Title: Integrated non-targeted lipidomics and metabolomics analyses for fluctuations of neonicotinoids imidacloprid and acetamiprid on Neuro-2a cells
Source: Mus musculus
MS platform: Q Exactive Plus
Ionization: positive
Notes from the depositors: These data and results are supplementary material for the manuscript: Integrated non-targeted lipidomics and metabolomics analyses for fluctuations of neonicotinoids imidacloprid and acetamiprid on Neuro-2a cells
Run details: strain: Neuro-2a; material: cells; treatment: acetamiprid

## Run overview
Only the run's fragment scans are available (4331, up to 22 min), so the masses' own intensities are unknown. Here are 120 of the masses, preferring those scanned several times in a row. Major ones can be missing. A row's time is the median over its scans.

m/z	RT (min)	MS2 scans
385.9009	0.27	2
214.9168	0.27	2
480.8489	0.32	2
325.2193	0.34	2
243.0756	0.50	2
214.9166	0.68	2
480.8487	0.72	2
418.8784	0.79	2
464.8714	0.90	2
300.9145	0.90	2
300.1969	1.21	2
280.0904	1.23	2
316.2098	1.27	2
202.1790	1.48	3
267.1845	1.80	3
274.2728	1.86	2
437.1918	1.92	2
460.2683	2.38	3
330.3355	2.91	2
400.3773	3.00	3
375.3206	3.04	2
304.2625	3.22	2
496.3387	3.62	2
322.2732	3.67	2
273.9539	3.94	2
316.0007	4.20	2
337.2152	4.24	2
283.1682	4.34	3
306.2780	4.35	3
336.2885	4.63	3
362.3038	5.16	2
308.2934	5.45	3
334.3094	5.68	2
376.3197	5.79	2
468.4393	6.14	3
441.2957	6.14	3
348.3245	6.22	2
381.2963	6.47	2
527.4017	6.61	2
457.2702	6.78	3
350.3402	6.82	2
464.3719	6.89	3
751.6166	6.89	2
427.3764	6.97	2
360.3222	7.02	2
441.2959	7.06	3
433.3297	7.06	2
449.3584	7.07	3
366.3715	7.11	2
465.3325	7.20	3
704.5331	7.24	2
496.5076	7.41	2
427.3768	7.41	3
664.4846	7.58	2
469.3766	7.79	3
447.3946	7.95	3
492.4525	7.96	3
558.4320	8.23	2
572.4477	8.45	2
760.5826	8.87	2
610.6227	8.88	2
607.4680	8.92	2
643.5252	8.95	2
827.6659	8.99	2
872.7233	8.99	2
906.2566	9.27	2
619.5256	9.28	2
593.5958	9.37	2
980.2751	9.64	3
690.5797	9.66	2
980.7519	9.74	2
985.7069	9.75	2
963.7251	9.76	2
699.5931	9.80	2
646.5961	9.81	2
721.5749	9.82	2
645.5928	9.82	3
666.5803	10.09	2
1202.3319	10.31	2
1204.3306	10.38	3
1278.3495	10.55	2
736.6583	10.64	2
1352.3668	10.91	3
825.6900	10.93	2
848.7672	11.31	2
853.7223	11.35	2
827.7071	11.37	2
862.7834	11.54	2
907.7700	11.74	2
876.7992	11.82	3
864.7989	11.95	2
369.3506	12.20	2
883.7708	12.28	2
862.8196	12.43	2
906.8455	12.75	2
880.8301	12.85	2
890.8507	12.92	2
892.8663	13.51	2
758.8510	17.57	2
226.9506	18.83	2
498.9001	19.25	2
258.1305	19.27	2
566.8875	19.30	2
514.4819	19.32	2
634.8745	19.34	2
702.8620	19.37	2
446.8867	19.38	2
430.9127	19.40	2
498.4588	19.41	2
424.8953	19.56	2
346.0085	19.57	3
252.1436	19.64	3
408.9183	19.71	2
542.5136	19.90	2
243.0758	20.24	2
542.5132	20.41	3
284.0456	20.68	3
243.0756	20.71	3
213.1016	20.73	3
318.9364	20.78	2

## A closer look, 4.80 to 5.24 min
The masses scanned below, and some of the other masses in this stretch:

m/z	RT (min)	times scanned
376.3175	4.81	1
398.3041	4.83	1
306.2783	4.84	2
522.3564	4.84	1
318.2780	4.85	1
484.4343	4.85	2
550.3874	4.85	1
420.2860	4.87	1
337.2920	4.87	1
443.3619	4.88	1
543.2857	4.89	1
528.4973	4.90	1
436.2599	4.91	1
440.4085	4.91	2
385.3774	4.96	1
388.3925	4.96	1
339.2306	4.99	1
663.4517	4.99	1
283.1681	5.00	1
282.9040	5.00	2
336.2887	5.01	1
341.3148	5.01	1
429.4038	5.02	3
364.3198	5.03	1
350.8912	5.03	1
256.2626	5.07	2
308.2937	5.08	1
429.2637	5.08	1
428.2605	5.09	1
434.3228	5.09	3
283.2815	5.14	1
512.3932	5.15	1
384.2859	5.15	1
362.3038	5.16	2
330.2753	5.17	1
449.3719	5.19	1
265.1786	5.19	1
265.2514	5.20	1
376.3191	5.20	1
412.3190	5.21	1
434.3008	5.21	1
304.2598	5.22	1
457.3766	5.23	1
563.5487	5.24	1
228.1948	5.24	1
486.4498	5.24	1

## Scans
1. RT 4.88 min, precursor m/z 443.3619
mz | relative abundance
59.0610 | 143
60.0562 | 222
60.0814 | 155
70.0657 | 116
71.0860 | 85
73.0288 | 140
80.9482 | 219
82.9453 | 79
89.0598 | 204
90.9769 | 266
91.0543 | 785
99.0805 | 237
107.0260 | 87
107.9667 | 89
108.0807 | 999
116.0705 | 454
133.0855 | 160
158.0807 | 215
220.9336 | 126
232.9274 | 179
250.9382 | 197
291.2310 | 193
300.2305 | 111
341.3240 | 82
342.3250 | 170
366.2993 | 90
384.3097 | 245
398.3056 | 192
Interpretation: Mass differences fit C2H7N to 398.3056. Low-mass fragments fit 133.0855 C6H13O3+, 116.0705 C5H10NO2+, 108.0807 C7H10N+, 99.0805 C6H11O+, 91.0543 C7H7+, 89.0598 C4H9O2+, 73.0288 C3H5O2+, 71.0860 C5H11+, 70.0657 C4H8N+, 60.0814 C3H10N+. No confident formula. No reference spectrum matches.

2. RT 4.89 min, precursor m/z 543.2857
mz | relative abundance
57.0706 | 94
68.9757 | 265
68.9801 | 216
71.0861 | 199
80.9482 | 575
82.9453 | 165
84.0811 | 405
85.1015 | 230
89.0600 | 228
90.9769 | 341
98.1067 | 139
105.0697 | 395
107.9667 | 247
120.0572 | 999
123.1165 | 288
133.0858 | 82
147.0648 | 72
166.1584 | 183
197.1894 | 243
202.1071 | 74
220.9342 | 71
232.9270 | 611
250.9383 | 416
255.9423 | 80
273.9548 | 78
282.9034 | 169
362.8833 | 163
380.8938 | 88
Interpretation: Low-mass fragments fit 166.1584 C11H20N+, 133.0858 C6H13O3+, 105.0697 C8H9+, 89.0600 C4H9O2+, 85.1015 C6H13+, 84.0811 C5H10N+, 71.0861 C5H11+. No confident formula. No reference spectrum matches.

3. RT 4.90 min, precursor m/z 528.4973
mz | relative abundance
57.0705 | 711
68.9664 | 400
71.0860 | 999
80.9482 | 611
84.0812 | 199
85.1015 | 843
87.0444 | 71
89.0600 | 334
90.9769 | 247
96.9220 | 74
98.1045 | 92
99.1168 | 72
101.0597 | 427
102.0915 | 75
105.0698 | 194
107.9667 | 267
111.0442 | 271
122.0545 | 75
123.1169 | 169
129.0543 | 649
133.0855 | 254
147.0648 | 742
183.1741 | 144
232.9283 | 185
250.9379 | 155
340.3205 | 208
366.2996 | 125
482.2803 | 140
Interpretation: Best ion formula, uncertain: C32H66NO4+. Another ion of the same compound would help confirm this.
Fragment ions: 57.0705: C4H9+; 71.0860: C5H11+; 85.1015: C6H13+; 87.0444: C4H7O2+; 99.1168: C7H15+; 101.0597: C5H9O2+; 105.0698: C8H9+; 111.0442: C6H7O2+; 129.0543: C6H9O3+; 147.0648: C6H11O4+; 183.1741: C12H23O+; 340.3205: C21H42NO2+

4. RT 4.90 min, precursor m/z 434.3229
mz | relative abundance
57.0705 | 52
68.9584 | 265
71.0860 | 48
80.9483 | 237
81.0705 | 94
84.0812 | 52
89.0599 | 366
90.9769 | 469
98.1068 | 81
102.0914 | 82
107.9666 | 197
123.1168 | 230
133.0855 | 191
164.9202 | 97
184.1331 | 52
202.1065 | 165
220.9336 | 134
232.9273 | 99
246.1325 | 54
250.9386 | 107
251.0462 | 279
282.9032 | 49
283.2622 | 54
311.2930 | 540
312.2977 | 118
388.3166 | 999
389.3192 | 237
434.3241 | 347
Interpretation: Low-mass fragments fit 102.0914 C5H12NO+, 89.0599 C4H9O2+, 84.0812 C5H10N+, 81.0705 C6H9+. No confident formula. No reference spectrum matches.

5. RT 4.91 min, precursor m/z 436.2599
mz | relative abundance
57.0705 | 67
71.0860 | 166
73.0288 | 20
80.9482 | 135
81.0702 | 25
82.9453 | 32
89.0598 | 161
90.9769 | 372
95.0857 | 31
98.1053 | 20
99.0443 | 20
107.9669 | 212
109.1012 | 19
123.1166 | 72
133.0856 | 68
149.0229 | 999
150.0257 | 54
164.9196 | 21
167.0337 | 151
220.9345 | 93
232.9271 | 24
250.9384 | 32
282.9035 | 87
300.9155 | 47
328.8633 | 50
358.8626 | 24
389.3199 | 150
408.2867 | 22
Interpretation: Likely formula C26H39NO2 ([M+K]+, ion C26H39KNO2+). Another ion of the same compound would help confirm this.
Fragment ions: 57.0705: C4H9+; 71.0860: C5H11+

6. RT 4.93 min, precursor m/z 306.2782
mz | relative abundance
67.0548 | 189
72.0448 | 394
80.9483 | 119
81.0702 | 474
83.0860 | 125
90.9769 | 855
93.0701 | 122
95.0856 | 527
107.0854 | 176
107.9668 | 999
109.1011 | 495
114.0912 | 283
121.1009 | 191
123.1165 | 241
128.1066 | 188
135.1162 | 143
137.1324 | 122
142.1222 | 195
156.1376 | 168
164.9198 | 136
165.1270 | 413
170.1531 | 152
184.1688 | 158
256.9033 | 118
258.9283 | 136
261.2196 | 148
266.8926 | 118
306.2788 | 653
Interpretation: Best ion formula, uncertain: C20H36NO+.
Fragment ions: 67.0548: C5H7+; 72.0448: C3H6NO+; 81.0702: C6H9+; 83.0860: C6H11+; 93.0701: C7H9+; 95.0856: C7H11+; 107.0854: C8H11+; 109.1011: C8H13+; 114.0912: C6H12NO+; 128.1066: C7H14NO+; 135.1162: C10H15+; 137.1324: C10H17+; 142.1222: C8H16NO+; 156.1376: C9H18NO+; 165.1270: C11H17O+; 170.1531: C10H20NO+; 184.1688: C11H22NO+; 306.2788: C20H36NO+ (precursor)

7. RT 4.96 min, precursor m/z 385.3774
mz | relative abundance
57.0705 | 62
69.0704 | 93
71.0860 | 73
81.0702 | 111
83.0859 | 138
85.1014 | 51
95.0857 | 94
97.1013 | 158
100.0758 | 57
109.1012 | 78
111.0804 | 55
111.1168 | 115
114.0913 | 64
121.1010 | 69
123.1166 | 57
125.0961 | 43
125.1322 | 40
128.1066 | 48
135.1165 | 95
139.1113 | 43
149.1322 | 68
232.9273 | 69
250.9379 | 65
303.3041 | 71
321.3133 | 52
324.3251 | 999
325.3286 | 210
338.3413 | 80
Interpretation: Candidate ion formulas, none certain: C23H49N2O2+, score 0.51. If right, neutral C23H48N2O2, [M+H]+. Assuming C23H49N2O2+: fragments: 338.3413 C22H44NO+, 324.3251 C21H42NO+, 303.3041 C22H39+, 149.1322 C11H17+, 139.1113 C9H15O+, 135.1165 C10H15+, 128.1066 C7H14NO+, 125.1322 C9H17+, 125.0961 C8H13O+, 114.0913 C6H12NO+, 111.1168 C8H15+, 111.0804 C7H11O+, 109.1012 C8H13+, 100.0758 C5H10NO+, 97.1013 C7H13+, 95.0857 C7H11+, 85.1014 C6H13+, 83.0859 C6H11+, 81.0702 C6H9+, 71.0860 C5H11+, 69.0704 C5H9+, 57.0705 C4H9+. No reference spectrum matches.

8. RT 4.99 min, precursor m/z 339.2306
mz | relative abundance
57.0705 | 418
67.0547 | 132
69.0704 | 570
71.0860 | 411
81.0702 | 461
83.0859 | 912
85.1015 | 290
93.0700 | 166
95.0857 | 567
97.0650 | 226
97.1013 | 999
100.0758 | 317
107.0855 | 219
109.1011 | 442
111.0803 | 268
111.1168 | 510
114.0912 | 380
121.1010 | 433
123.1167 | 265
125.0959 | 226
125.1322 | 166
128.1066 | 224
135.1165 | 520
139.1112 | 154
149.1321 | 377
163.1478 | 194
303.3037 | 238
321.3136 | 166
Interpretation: Low-mass fragments fit 163.1478 C12H19+, 149.1321 C11H17+, 135.1165 C10H15+, 128.1066 C7H14NO+, 125.1322 C9H17+, 125.0959 C8H13O+, 114.0912 C6H12NO+, 111.1168 C8H15+, 111.0803 C7H11O+, 109.1011 C8H13+, 107.0855 C8H11+, 100.0758 C5H10NO+, 97.1013 C7H13+, 97.0650 C6H9O+, 95.0857 C7H11+, 93.0700 C7H9+, 85.1015 C6H13+, 83.0859 C6H11+, 81.0702 C6H9+, 71.0860 C5H11+, 69.0704 C5H9+, 67.0547 C5H7+, 57.0705 C4H9+. No confident formula. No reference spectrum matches.

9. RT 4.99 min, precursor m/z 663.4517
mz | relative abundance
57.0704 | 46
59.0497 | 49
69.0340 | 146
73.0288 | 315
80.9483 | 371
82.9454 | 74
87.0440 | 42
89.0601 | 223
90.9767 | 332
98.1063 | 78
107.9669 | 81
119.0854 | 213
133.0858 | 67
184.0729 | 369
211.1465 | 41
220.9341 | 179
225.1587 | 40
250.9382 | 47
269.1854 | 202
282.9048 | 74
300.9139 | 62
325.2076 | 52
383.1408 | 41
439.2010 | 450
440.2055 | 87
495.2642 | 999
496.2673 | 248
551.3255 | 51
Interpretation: Low-mass fragments fit 133.0858 C6H13O3+, 119.0854 C9H11+, 89.0601 C4H9O2+, 73.0288 C3H5O2+, 69.0340 C4H5O+. No confident formula. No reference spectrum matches.

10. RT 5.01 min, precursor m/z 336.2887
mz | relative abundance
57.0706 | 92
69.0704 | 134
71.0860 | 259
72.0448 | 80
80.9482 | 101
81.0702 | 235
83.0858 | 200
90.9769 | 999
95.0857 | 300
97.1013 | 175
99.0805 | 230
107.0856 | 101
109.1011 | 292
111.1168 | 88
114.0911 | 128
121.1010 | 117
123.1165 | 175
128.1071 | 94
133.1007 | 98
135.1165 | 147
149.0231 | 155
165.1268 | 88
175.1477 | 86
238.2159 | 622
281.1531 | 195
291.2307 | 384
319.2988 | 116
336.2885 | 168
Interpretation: Best ion formula, uncertain: C21H38NO2+. A better scan would help confirm this.
Fragment ions: 57.0706: C4H9+; 69.0704: C5H9+; 71.0860: C5H11+; 72.0448: C3H6NO+; 81.0702: C6H9+; 83.0858: C6H11+; 95.0857: C7H11+; 97.1013: C7H13+; 99.0805: C6H11O+; 107.0856: C8H11+; 109.1011: C8H13+; 111.1168: C8H15+; 114.0911: C6H12NO+; 128.1071: C7H14NO+; 133.1007: C10H13+; 135.1165: C10H15+; 165.1268: C11H17O+; 175.1477: C13H19+; 238.2159: C15H28NO+ (C6H10O lost); 291.2307: C19H31O2+ (C2H7N lost); 336.2885: C21H38NO2+ (precursor)

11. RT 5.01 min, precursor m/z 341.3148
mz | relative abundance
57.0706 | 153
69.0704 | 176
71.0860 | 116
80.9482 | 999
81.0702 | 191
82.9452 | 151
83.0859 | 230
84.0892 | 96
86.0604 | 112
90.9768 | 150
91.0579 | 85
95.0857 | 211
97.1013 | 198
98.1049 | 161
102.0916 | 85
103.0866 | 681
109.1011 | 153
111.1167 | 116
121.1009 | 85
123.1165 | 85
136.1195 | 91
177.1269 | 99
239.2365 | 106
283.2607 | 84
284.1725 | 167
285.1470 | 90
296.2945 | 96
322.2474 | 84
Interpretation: Best ion formula, uncertain: C20H41N2O2+. The call may need more than this one scan.
Fragment ions: 57.0706: C4H9+; 69.0704: C5H9+; 71.0860: C5H11+; 81.0702: C6H9+; 83.0859: C6H11+; 86.0604: C4H8NO+; 95.0857: C7H11+; 97.1013: C7H13+; 102.0916: C5H12NO+; 103.0866: C4H11N2O+; 109.1011: C8H13+; 111.1167: C8H15+; 177.1269: C12H17O+; 239.2365: C16H31O+; 296.2945: C19H38NO+ (CH3NO lost)

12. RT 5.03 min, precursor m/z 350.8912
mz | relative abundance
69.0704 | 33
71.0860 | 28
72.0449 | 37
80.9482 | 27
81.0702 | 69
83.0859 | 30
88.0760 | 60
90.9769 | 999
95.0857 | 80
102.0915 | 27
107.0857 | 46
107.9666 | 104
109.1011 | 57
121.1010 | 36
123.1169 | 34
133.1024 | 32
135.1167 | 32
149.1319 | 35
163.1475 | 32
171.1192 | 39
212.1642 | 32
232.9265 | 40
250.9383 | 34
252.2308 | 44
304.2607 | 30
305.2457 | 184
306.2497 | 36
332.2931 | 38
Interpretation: Reads as inorganic or metal-containing ion. A better scan would help confirm this.

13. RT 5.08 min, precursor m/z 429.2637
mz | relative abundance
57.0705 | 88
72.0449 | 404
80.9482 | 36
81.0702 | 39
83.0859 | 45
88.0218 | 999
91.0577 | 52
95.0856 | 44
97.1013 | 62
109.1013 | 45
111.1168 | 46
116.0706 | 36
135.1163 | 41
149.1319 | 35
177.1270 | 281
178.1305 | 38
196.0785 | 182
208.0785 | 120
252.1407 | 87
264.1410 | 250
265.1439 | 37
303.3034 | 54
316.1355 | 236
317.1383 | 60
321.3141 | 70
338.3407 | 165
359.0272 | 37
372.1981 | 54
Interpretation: Likely formula C26H37NO2S ([M+H]+, ion C26H38NO2S+). The selected precursor is its M+1 isotope peak.

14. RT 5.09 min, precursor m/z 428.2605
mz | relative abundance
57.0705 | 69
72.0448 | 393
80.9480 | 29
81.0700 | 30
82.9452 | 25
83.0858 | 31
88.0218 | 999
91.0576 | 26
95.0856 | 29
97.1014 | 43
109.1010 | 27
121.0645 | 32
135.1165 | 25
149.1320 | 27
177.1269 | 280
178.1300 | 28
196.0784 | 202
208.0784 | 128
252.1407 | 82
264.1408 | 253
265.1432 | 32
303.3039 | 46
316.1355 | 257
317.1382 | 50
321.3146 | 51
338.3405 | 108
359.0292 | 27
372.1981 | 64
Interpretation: Likely formula C26H37NO2S ([M+H]+, ion C26H38NO2S+). Likely class: Benzene and substituted derivatives.
Candidates for C26H37NO2S [M+H]+, with the chance of each: Cc1cc(Cc2cc(C)cc(C(C)(C)C)c2OC(=S)N(C)C)c(O)c(C(C)(C)C)c1 (in silico) 0.19; none of these 0.81
Fragment ions: 57.0705: C4H9+; 72.0448: C3H6NO+; 88.0218: C3H6NS+; 97.1014: C7H13+; 177.1269: C12H17O+; 196.0784: C10H14NOS+; 208.0784: C11H14NOS+; 252.1407: C14H22NOS+; 264.1408: C15H22NOS+; 316.1355: C18H22NO2S+; 372.1981: C22H30NO2S+ (C4H8 lost)

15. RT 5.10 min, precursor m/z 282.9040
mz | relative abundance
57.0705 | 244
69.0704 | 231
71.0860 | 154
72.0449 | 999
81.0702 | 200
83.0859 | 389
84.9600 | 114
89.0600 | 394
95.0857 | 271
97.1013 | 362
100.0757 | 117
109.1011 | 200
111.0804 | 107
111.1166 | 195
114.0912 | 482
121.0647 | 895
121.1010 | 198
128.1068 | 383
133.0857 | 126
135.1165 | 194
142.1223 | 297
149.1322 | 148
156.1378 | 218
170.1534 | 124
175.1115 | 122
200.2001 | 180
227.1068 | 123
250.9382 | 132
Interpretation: Low-mass fragments fit 81.0702 C6H9+, 72.0449 C3H6NO+, 71.0860 C5H11+, 69.0704 C5H9+, 57.0705 C4H9+. No confident formula. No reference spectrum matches.

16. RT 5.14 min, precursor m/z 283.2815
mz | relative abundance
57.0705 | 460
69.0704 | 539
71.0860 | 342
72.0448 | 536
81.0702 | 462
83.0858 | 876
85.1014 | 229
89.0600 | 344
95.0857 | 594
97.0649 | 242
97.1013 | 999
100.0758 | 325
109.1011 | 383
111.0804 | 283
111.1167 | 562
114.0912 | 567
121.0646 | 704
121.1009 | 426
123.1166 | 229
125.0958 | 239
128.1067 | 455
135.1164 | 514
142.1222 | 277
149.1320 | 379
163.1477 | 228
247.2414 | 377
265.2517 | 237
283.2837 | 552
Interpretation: Low-mass fragments fit 83.0858 C6H11+, 81.0702 C6H9+, 72.0448 C3H6NO+, 71.0860 C5H11+, 69.0704 C5H9+, 57.0705 C4H9+. No confident formula. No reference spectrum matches.

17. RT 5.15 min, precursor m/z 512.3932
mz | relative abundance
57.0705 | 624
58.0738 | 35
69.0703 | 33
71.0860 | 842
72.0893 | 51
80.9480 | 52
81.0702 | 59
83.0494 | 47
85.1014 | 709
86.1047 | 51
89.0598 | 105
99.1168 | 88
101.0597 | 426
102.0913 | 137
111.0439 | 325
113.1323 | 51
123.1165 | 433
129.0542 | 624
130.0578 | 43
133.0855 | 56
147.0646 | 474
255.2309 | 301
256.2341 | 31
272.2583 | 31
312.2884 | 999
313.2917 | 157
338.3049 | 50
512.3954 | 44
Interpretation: Likely formula C29H53NO6 ([M+H]+, ion C29H54NO6+). A better scan would help confirm this.
Candidates for C29H53NO6 [M+H]+, with the chance of each: CCCCCCCCCCCCCC(=O)OCCN1C(C)(C)CC(OC(=O)CCC(=O)O)CC1(C)C (in silico) 0.11; none of these 0.89
Fragment ions: 57.0705: C4H9+; 71.0860: C5H11+; 81.0702: C6H9+; 83.0494: C5H7O+; 85.1014: C6H13+; 99.1168: C7H15+; 101.0597: C5H9O2+; 102.0913: C5H12NO+; 111.0439: C6H7O2+; 113.1323: C8H17+; 129.0542: C6H9O3+; 147.0646: C6H11O4+; 255.2309: C16H31O2+; 312.2884: C19H38NO2+; 338.3049: C21H40NO2+; 512.3954: C29H54NO6+ (precursor)

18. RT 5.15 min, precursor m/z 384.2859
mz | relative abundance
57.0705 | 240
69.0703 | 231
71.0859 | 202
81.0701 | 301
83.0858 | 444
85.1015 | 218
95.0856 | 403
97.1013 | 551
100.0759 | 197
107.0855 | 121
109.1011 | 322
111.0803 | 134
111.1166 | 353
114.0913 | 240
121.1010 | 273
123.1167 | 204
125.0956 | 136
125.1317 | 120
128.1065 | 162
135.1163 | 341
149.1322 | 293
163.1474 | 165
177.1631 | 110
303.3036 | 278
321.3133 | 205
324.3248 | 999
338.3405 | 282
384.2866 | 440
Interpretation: The ion is C23H39NNaO2+. Another ion of the same compound would help confirm this.
Fragment ions: 57.0705: C4H9+; 69.0703: C5H9+; 71.0859: C5H11+; 81.0701: C6H9+; 83.0858: C6H11+; 85.1015: C6H13+; 95.0856: C7H11+; 97.1013: C7H13+; 100.0759: C5H10NO+; 107.0855: C8H11+; 109.1011: C8H13+; 111.0803: C7H11O+; 111.1166: C8H15+; 114.0913: C6H12NO+; 125.0956: C8H13O+; 125.1317: C9H17+; 128.1065: C7H14NO+; 135.1163: C10H15+; 149.1322: C11H17+; 163.1474: C12H19+; 177.1631: C13H21+; 303.3036: C22H39+ (CNNaO2 lost); 384.2866: C23H39NNaO2+ (precursor)

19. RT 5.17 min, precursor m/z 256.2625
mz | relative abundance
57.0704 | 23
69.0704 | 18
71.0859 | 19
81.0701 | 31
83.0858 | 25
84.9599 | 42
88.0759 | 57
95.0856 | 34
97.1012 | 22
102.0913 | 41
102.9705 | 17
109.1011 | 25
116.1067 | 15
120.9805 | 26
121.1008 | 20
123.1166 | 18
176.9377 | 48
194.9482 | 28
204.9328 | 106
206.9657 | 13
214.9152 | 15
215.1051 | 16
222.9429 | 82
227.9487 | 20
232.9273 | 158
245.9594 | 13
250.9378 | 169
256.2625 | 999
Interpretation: Low-mass fragments fit 116.1067 C6H14NO+, 102.0913 C5H12NO+, 97.1012 C7H13+, 88.0759 C4H10NO+, 83.0858 C6H11+, 71.0859 C5H11+, 69.0704 C5H9+, 57.0704 C4H9+. No confident formula. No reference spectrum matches.

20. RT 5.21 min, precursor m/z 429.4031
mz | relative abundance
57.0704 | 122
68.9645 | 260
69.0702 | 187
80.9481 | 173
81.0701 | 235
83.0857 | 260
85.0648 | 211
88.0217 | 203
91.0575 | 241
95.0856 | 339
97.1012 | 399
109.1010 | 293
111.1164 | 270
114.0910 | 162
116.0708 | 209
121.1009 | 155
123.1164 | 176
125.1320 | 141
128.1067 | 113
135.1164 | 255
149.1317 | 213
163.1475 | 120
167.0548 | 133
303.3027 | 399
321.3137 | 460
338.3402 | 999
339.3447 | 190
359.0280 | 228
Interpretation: Best ion formula, uncertain: C25H53N2O3+. A better scan would help confirm this.
Fragment ions: 57.0704: C4H9+; 69.0702: C5H9+; 81.0701: C6H9+; 83.0857: C6H11+; 85.0648: C5H9O+; 95.0856: C7H11+; 97.1012: C7H13+; 109.1010: C8H13+; 111.1164: C8H15+; 114.0910: C6H12NO+; 116.0708: C5H10NO2+; 125.1320: C9H17+; 128.1067: C7H14NO+; 135.1164: C10H15+; 149.1317: C11H17+; 163.1475: C12H19+; 321.3137: C22H41O+; 338.3402: C22H44NO+ (C3H9NO2 lost)

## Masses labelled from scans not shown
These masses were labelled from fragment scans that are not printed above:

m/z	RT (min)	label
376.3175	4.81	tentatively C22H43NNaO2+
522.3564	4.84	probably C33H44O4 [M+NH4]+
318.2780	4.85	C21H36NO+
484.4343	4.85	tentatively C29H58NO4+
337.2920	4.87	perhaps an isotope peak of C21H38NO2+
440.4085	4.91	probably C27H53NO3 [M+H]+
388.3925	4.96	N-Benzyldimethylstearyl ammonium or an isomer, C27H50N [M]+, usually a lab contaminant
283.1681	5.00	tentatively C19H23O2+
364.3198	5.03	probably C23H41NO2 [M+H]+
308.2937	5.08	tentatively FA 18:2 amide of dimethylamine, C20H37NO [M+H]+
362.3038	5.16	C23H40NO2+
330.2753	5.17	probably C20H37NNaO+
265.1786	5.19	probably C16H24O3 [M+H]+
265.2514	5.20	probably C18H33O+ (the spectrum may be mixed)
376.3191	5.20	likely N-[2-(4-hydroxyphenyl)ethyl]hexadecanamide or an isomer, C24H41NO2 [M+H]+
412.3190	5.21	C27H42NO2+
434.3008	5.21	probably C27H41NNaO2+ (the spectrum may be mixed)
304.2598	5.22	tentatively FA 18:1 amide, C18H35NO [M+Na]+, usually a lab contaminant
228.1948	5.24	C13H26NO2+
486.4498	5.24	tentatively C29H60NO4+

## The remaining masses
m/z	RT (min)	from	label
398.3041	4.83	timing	probably [M+H]+ of the molecule that gives 436.2599 (C26H39NO2)
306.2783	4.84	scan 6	tentatively C20H36NO+
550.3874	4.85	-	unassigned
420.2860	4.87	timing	probably [M+Na]+ of the molecule that gives 436.2599 (C26H39NO2)
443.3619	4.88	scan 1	unassigned
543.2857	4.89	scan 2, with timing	probably [M+K]+ of the molecule that gives 522.3564 (C33H44O4)
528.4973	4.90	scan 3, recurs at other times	tentatively C32H66NO4+ (perhaps background, or a peak's tail)
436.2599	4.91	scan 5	probably C26H39NO2 [M+K]+
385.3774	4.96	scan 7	unassigned
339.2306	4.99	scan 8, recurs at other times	unassigned (perhaps background, or a peak's tail)
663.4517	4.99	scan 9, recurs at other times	unassigned (perhaps background, or a peak's tail)
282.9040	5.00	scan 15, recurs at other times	unassigned (perhaps background, or a peak's tail)
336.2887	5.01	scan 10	tentatively C21H38NO2+
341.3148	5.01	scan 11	tentatively C20H41N2O2+
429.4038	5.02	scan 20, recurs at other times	tentatively C25H53N2O3+ (perhaps background, or a peak's tail)
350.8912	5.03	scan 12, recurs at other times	probably an inorganic or metal-containing ion (perhaps background, or a peak's tail)
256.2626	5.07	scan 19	unassigned
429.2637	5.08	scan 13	perhaps an isotope peak of C26H38NO2S+
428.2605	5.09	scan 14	probably C26H37NO2S [M+H]+
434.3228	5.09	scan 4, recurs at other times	unassigned (perhaps background, or a peak's tail)
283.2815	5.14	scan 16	unassigned
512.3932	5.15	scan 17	probably C29H53NO6 [M+H]+
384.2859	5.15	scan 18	probably C23H39NNaO2+
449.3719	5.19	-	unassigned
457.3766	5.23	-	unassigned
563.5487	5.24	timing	probably [2M+H]+ of the molecule that gives 304.2598 (tentatively FA 18:1 amide), usually a lab contaminant

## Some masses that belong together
- At 4.84 min, 2 masses probably come from one molecule, C33H44O4: 522.3564 [M+NH4]+ and 543.2857 [M+K]+.
- At 4.91 min, 3 masses probably come from one molecule, C26H39NO2: 436.2599 [M+K]+, 398.3041 [M+H]+ and 420.2860 [M+Na]+.
- At 5.22 min, 2 masses probably come from one molecule, tentatively FA 18:1 amide (C18H35NO), usually a lab contaminant: 304.2598 [M+Na]+ and 563.5487 [2M+H]+.